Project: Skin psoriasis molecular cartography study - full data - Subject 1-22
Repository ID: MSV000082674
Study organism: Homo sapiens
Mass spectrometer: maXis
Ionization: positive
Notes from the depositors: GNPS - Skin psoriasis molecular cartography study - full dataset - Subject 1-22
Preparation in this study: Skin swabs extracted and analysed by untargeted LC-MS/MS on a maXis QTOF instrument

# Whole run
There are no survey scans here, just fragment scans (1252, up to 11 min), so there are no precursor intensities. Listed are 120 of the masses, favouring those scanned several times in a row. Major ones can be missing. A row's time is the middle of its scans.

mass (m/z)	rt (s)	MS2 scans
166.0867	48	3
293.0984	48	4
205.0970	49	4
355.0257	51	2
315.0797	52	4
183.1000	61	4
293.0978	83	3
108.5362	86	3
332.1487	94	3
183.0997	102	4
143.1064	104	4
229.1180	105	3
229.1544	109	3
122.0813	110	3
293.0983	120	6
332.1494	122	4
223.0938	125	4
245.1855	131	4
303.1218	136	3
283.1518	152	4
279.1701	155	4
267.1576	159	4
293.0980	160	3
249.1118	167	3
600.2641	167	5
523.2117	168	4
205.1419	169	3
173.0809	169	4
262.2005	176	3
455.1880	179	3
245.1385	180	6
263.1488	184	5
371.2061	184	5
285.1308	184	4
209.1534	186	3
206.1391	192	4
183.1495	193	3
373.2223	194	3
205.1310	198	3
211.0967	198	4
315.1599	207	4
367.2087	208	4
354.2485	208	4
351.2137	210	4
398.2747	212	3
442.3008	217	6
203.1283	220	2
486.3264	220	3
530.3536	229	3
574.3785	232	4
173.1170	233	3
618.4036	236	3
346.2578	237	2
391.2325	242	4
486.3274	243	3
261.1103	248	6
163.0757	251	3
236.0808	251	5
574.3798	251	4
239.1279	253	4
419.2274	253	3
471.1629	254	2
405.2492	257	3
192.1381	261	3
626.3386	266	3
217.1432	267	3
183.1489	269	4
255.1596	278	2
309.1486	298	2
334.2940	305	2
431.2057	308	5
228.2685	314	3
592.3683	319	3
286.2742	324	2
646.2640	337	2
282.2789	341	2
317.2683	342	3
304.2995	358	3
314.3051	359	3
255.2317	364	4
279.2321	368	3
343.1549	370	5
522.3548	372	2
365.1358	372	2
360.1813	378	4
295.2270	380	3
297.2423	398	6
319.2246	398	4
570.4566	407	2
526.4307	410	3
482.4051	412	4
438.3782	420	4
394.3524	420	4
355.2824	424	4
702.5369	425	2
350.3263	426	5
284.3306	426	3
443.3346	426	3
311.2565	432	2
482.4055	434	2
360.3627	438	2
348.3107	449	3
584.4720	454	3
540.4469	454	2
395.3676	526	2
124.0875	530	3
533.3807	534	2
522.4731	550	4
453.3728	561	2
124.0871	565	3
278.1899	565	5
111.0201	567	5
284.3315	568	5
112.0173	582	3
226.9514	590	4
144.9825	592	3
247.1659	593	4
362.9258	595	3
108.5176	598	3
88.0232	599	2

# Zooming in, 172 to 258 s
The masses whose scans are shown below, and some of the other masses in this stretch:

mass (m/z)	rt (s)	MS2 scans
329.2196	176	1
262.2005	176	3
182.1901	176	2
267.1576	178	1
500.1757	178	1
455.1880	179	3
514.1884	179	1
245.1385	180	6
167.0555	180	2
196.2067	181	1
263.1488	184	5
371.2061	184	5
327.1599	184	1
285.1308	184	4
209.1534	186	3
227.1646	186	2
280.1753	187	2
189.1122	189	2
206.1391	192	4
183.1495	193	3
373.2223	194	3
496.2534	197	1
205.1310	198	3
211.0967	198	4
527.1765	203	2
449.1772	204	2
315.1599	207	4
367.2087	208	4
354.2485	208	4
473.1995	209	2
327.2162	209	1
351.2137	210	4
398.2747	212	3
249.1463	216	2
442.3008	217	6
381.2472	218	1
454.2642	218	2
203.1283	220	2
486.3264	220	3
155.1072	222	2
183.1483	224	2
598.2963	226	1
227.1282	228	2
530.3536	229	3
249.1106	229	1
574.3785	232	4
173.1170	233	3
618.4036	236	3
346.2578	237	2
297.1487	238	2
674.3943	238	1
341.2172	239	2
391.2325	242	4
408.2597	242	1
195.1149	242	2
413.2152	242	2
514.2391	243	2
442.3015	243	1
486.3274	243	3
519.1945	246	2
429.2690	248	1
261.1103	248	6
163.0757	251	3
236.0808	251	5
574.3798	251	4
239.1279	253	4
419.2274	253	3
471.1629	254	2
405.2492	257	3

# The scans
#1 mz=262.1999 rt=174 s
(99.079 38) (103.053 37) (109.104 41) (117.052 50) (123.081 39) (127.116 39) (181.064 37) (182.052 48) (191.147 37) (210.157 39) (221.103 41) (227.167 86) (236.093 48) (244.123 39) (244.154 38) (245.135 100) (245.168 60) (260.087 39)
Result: Best ion formula, uncertain: C13H28NO4+. A better scan would help confirm this. Some main peaks are unassigned, so the spectrum may be mixed.

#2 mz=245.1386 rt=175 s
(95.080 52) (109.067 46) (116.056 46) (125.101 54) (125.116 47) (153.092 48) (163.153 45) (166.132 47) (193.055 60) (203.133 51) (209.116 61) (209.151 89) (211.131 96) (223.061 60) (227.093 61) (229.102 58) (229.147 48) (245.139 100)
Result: Best ion formula, uncertain: C12H21O5+. Some main peaks are unassigned, so the spectrum may be mixed.

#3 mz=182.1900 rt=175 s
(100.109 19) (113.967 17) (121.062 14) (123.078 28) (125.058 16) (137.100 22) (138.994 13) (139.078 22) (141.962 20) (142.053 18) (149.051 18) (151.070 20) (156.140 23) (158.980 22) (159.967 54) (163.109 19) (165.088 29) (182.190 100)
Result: Best ion formula, uncertain: C12H24N+. Some main peaks are unassigned, so the spectrum may be mixed.

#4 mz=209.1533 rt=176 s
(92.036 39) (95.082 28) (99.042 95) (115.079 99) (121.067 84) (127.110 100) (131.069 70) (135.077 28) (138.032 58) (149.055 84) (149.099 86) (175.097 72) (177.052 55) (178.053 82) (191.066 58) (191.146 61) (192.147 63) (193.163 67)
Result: Composition C13H21O2+; not identified further. A better scan would help confirm this. Some main peaks are unassigned, so the spectrum may be mixed.

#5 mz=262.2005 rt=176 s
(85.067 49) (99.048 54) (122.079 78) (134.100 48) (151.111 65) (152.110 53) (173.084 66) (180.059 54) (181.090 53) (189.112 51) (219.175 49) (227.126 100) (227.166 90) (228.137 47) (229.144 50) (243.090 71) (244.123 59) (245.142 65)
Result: Best ion formula, uncertain: C13H28NO4+. Some main peaks are unassigned, so the spectrum may be mixed.

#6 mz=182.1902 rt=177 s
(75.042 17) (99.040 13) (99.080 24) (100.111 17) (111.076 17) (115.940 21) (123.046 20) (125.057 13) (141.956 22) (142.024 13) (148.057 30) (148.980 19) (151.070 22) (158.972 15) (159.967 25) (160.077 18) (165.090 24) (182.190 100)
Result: Best ion formula, uncertain: C12H24N+. Some main peaks are unassigned, so the spectrum may be mixed.

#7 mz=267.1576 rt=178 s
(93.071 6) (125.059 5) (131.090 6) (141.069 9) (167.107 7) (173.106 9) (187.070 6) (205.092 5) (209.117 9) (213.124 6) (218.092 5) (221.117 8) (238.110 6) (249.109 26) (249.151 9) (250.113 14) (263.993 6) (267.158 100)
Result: Best ion formula, uncertain: C15H23O4+. A better scan would help confirm this.

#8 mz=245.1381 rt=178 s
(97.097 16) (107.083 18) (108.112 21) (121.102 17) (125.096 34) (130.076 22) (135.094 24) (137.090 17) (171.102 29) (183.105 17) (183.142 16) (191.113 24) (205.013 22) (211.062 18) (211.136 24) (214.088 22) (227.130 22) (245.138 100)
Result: Best ion formula, uncertain: C12H21O5+. Some main peaks are unassigned, so the spectrum may be mixed.

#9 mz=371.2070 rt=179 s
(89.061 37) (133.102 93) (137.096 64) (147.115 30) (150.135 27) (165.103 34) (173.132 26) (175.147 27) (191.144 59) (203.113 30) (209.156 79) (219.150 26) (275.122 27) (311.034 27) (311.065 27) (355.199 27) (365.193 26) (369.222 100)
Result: Best ion formula, uncertain: C19H31O7+. Some main peaks are unassigned, so the spectrum may be mixed.

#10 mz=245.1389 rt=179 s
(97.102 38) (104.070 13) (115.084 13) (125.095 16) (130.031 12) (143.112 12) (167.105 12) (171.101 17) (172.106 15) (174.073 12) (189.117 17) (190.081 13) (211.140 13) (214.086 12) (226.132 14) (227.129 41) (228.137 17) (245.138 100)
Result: Composition C12H21O5+; not identified further. A better scan would help confirm this.

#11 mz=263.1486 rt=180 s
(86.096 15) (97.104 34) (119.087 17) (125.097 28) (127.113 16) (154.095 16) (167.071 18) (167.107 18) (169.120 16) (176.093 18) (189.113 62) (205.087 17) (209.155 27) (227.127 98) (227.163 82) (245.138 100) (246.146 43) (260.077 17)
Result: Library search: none. No formula scored well. Precursor loses H2O to 245.138, 2 H2O to 227.127. Fragments with one fitting formula: 127.113 C8H15O+, 125.097 C8H13O+, 119.087 C9H11+, 86.096 C5H12N+. Often a marker: 86.096 (leucine or isoleucine immonium); isomers are possible.

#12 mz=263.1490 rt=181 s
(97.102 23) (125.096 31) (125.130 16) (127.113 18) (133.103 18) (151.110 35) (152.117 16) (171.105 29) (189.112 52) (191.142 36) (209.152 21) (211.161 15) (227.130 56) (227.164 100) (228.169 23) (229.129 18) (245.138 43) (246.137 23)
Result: Composition C12H23O6+; not identified further. A better scan would help confirm this. Some main peaks are unassigned, so the spectrum may be mixed.

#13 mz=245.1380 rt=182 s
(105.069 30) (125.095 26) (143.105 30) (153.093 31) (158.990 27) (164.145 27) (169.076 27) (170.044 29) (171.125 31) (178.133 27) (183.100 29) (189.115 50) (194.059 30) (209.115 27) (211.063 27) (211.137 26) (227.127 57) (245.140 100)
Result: Best ion formula, uncertain: C12H21O5+. Some main peaks are unassigned, so the spectrum may be mixed.

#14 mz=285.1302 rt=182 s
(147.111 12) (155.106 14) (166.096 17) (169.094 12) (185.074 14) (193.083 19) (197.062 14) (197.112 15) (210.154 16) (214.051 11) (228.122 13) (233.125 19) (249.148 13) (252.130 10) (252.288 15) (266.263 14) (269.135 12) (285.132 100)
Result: Best ion formula, uncertain: C12H22NaO6+. Another ion of the same compound would help confirm this.

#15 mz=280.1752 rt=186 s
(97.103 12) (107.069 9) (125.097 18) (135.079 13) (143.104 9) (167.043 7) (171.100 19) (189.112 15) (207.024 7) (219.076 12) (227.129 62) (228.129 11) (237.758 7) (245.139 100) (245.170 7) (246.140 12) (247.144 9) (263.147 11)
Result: Tentatively the lipid MG 9:1;O2 (C12H22O6, [M+NH4]+). A better scan would help confirm this. Estimated probability 0.53.
Fragment ions: 125.097 C8H13O+ | 171.100 C9H15O3+ | 189.112 C9H17O4+ (C3H9NO2 lost) | 227.129 C12H19O4+ (2 H2O + NH3 lost) | 245.139 C12H21O5+ (H2O + NH3 lost) | 263.147 C12H23O6+ (NH3 lost)

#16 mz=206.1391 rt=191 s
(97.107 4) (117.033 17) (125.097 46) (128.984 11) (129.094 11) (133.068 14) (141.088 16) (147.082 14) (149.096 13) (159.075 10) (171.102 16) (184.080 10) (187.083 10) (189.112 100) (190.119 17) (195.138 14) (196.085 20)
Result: Composition C9H20NO4+; not identified further. Estimated probability 0.93.
Fragment ions: 125.097 C8H13O+ | 171.102 C9H15O3+ (H2O + NH3 lost) | 189.112 C9H17O4+ (NH3 lost)

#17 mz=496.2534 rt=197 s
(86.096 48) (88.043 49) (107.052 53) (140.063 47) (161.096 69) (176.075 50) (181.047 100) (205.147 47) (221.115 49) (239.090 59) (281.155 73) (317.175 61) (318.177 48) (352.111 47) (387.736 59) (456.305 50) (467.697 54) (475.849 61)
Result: Best ion formula, uncertain: C25H38NO9+. Another ion of the same compound would help confirm this. Some main peaks are unassigned, so the spectrum may be mixed.

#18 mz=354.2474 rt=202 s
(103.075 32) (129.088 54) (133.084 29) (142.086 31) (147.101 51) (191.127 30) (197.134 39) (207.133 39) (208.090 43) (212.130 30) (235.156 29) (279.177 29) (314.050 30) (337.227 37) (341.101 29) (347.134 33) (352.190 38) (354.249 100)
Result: Best ion formula, uncertain: C16H36NO7+. A better scan would help confirm this. Some main peaks are unassigned, so the spectrum may be mixed.

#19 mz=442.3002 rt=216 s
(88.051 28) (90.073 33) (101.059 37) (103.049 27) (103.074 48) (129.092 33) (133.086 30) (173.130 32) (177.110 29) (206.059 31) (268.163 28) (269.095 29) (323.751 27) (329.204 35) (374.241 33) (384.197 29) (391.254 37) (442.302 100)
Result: Best ion formula, uncertain: C20H44NO9+. A better scan would help confirm this.

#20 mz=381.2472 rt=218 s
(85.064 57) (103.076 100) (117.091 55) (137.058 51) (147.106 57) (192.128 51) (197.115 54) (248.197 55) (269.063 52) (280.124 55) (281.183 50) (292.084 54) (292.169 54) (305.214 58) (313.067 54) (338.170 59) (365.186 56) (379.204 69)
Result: Best ion formula, uncertain: C18H37O8+. Another ion of the same compound would help confirm this. Some main peaks are unassigned, so the spectrum may be mixed.

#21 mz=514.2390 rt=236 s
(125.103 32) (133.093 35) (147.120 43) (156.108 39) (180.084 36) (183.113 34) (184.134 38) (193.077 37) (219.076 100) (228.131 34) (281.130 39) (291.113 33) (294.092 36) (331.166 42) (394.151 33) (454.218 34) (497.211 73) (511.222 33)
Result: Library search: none. No formula scored well. Precursor loses NH3 to 497.211, C2H4O2 to 454.218.

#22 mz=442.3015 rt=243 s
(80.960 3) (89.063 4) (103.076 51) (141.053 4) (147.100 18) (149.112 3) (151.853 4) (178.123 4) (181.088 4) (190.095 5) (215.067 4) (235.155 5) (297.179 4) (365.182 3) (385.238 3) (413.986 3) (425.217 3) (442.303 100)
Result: Likely formula C20H40O9 ([M+NH4]+, ion C20H44NO9+). A better scan would help confirm this. Estimated probability 0.88.
Candidates for C20H40O9 [M+NH4]+, with the chance of each: 13% CC(O)COC(C)COC(C)COC(C)COC(C)COC(C)COCC(=O)O (in silico) | 4% CC(CO)OCC(C)OCC(C)OCC(C)OCC(C)OCC(C)OCC(=O)O (in silico) | 83% none of these
Fragment ions: 103.076 C5H11O2+ | 178.123 C11H16NO+ | 235.155 C11H23O5+ | 442.303 precursor

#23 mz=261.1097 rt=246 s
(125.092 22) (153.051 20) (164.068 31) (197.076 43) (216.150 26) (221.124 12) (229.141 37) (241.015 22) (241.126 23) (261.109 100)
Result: Best ion formula, uncertain: C13H18NaO4+. A better scan would help confirm this. Some main peaks are unassigned, so the spectrum may be mixed.

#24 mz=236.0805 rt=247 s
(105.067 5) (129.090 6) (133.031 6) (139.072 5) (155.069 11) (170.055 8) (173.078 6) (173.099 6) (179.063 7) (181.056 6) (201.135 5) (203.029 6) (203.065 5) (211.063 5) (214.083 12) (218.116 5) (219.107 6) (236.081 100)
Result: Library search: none. No formula scored well.

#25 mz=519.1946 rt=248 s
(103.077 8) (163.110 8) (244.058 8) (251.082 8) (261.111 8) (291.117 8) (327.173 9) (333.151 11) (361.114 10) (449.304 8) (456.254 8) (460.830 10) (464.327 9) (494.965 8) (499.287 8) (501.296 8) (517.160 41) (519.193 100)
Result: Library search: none. No formula scored well.

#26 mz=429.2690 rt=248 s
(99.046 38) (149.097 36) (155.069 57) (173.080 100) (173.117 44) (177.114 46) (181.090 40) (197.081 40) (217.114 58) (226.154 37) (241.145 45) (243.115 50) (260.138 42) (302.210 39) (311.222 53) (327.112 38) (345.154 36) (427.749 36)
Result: Best ion formula, uncertain: C19H41O10+. A better scan would help confirm this. Some main peaks are unassigned, so the spectrum may be mixed.

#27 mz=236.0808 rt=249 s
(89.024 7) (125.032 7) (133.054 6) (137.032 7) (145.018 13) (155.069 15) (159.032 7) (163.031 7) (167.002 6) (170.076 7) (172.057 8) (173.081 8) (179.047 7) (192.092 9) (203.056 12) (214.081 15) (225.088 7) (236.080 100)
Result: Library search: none. No formula scored well. Precursor loses C3H9NO2 to 145.018. Fragments with one fitting formula: 89.024 C3H5O3+.

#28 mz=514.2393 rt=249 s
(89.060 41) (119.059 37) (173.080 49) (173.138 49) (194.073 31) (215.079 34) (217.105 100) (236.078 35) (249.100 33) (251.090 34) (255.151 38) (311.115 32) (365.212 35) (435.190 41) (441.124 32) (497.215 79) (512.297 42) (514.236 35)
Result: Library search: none. No formula scored well. Precursor loses NH3 to 497.215. Fragments with one fitting formula: 89.060 C4H9O2+. Often a marker: 89.060 (polyethylene glycol unit); isomers are possible.

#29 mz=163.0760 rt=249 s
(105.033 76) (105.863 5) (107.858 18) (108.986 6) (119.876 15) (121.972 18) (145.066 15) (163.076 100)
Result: Likely formula C10H10O2 ([M+H]+, ion C10H11O2+). Estimated probability 0.78.
Candidates for C10H10O2 [M+H]+, with the chance of each: 39% Benzoylacetone, CC(=O)CC(=O)c1ccccc1 | 4% Allyl benzoate, C=CCOC(=O)c1ccccc1 | 3% 1-(7-methoxycyclohepta-1,3,4,6-tetraen-1-yl)ethanone, COC1=CC=C=CC=C1C(C)=O | 54% none of these
Fragment ions: 105.033 C7H5O+ (C3H6O lost) | 163.076 precursor

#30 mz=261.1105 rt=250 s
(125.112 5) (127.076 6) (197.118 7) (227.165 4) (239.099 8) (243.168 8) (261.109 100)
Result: Best ion formula, uncertain: C13H18NaO4+. A better scan would help confirm this.

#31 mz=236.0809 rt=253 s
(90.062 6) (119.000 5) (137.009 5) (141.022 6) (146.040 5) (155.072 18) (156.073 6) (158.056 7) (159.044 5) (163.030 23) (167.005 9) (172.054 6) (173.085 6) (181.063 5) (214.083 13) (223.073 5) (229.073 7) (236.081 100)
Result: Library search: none. No formula scored well.

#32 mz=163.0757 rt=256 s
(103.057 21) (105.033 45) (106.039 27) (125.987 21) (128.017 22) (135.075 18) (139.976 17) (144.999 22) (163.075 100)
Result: Likely formula C10H10O2 ([M+H]+, ion C10H11O2+). Some main peaks are unassigned, so the spectrum may be mixed.

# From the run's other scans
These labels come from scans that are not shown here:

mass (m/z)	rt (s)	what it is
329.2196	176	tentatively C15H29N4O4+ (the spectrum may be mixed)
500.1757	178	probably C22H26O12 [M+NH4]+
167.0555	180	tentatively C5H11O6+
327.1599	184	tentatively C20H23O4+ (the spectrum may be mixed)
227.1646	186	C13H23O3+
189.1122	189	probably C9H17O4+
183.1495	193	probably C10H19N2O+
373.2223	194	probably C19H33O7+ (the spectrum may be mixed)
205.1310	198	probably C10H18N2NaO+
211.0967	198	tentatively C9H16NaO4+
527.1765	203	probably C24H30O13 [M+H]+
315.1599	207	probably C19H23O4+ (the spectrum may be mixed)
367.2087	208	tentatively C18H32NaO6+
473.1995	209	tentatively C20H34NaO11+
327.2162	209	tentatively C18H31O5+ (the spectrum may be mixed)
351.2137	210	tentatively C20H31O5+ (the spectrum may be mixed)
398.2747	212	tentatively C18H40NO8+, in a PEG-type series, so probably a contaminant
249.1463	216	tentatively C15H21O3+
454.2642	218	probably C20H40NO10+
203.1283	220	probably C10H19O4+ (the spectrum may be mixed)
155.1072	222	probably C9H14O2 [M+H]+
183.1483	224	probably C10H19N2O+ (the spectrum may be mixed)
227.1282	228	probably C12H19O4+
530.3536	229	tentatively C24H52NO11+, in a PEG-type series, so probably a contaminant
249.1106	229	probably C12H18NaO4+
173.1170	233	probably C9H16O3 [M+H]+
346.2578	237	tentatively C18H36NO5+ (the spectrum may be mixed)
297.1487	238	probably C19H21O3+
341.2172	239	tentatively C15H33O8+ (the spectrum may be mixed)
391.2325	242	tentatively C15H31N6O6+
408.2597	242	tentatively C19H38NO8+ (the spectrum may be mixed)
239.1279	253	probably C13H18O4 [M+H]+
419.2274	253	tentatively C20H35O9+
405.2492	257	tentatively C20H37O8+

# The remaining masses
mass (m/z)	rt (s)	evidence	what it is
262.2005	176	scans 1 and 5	tentatively C13H28NO4+ (the spectrum may be mixed)
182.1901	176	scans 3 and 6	tentatively C12H24N+ (the spectrum may be mixed)
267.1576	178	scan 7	tentatively C15H23O4+
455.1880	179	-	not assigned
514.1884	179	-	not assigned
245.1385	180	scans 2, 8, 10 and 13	tentatively C12H21O5+ (the spectrum may be mixed)
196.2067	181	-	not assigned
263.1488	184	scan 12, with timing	probably [M+H]+ of the molecule that gives 280.1753 (tentatively MG 9:1;O2)
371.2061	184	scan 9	tentatively C19H31O7+ (the spectrum may be mixed)
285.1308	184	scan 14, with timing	probably [M+Na]+ of the molecule that gives 280.1753 (tentatively MG 9:1;O2)
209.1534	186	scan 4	probably C13H21O2+ (the spectrum may be mixed)
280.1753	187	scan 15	tentatively MG 9:1;O2, C12H22O6 [M+NH4]+
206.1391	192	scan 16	C9H20NO4+
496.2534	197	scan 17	tentatively C25H38NO9+ (the spectrum may be mixed)
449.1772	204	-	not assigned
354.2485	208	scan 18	tentatively C16H36NO7+ (the spectrum may be mixed), in a PEG-type series, so probably a contaminant
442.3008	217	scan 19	tentatively C20H44NO9+, in a PEG-type series, so probably a contaminant
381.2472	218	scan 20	tentatively C18H37O8+ (the spectrum may be mixed)
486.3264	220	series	probably an ethoxylated polymer, in a series 44.026 Da apart in neutral mass
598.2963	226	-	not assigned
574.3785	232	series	probably an ethoxylated polymer, in a series 44.026 Da apart in neutral mass
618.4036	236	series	probably an ethoxylated polymer, in a series 44.026 Da apart in neutral mass
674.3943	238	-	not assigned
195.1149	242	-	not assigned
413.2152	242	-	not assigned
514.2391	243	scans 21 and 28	not assigned
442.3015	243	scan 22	probably C20H40O9 [M+NH4]+, in a PEG-type series, so probably a contaminant
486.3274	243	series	probably an ethoxylated polymer, in a series 44.026 Da apart in neutral mass
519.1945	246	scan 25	not assigned
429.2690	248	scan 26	tentatively C19H41O10+ (the spectrum may be mixed)
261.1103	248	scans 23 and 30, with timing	probably [M+Na]+ of the molecule that gives 239.1279 (C13H18O4)
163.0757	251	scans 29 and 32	probably C10H10O2 [M+H]+
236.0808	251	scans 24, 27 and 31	not assigned
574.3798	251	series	probably an ethoxylated polymer, in a series 44.026 Da apart in neutral mass
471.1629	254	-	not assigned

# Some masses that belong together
- At 187 s, 3 masses probably come from one molecule, tentatively MG 9:1;O2 (C12H22O6): 280.1753 [M+NH4]+, 263.1488 [M+H]+ and 285.1308 [M+Na]+.
- At 253 s, 2 masses probably come from one molecule, C13H18O4: 239.1279 [M+H]+ and 261.1103 [M+Na]+.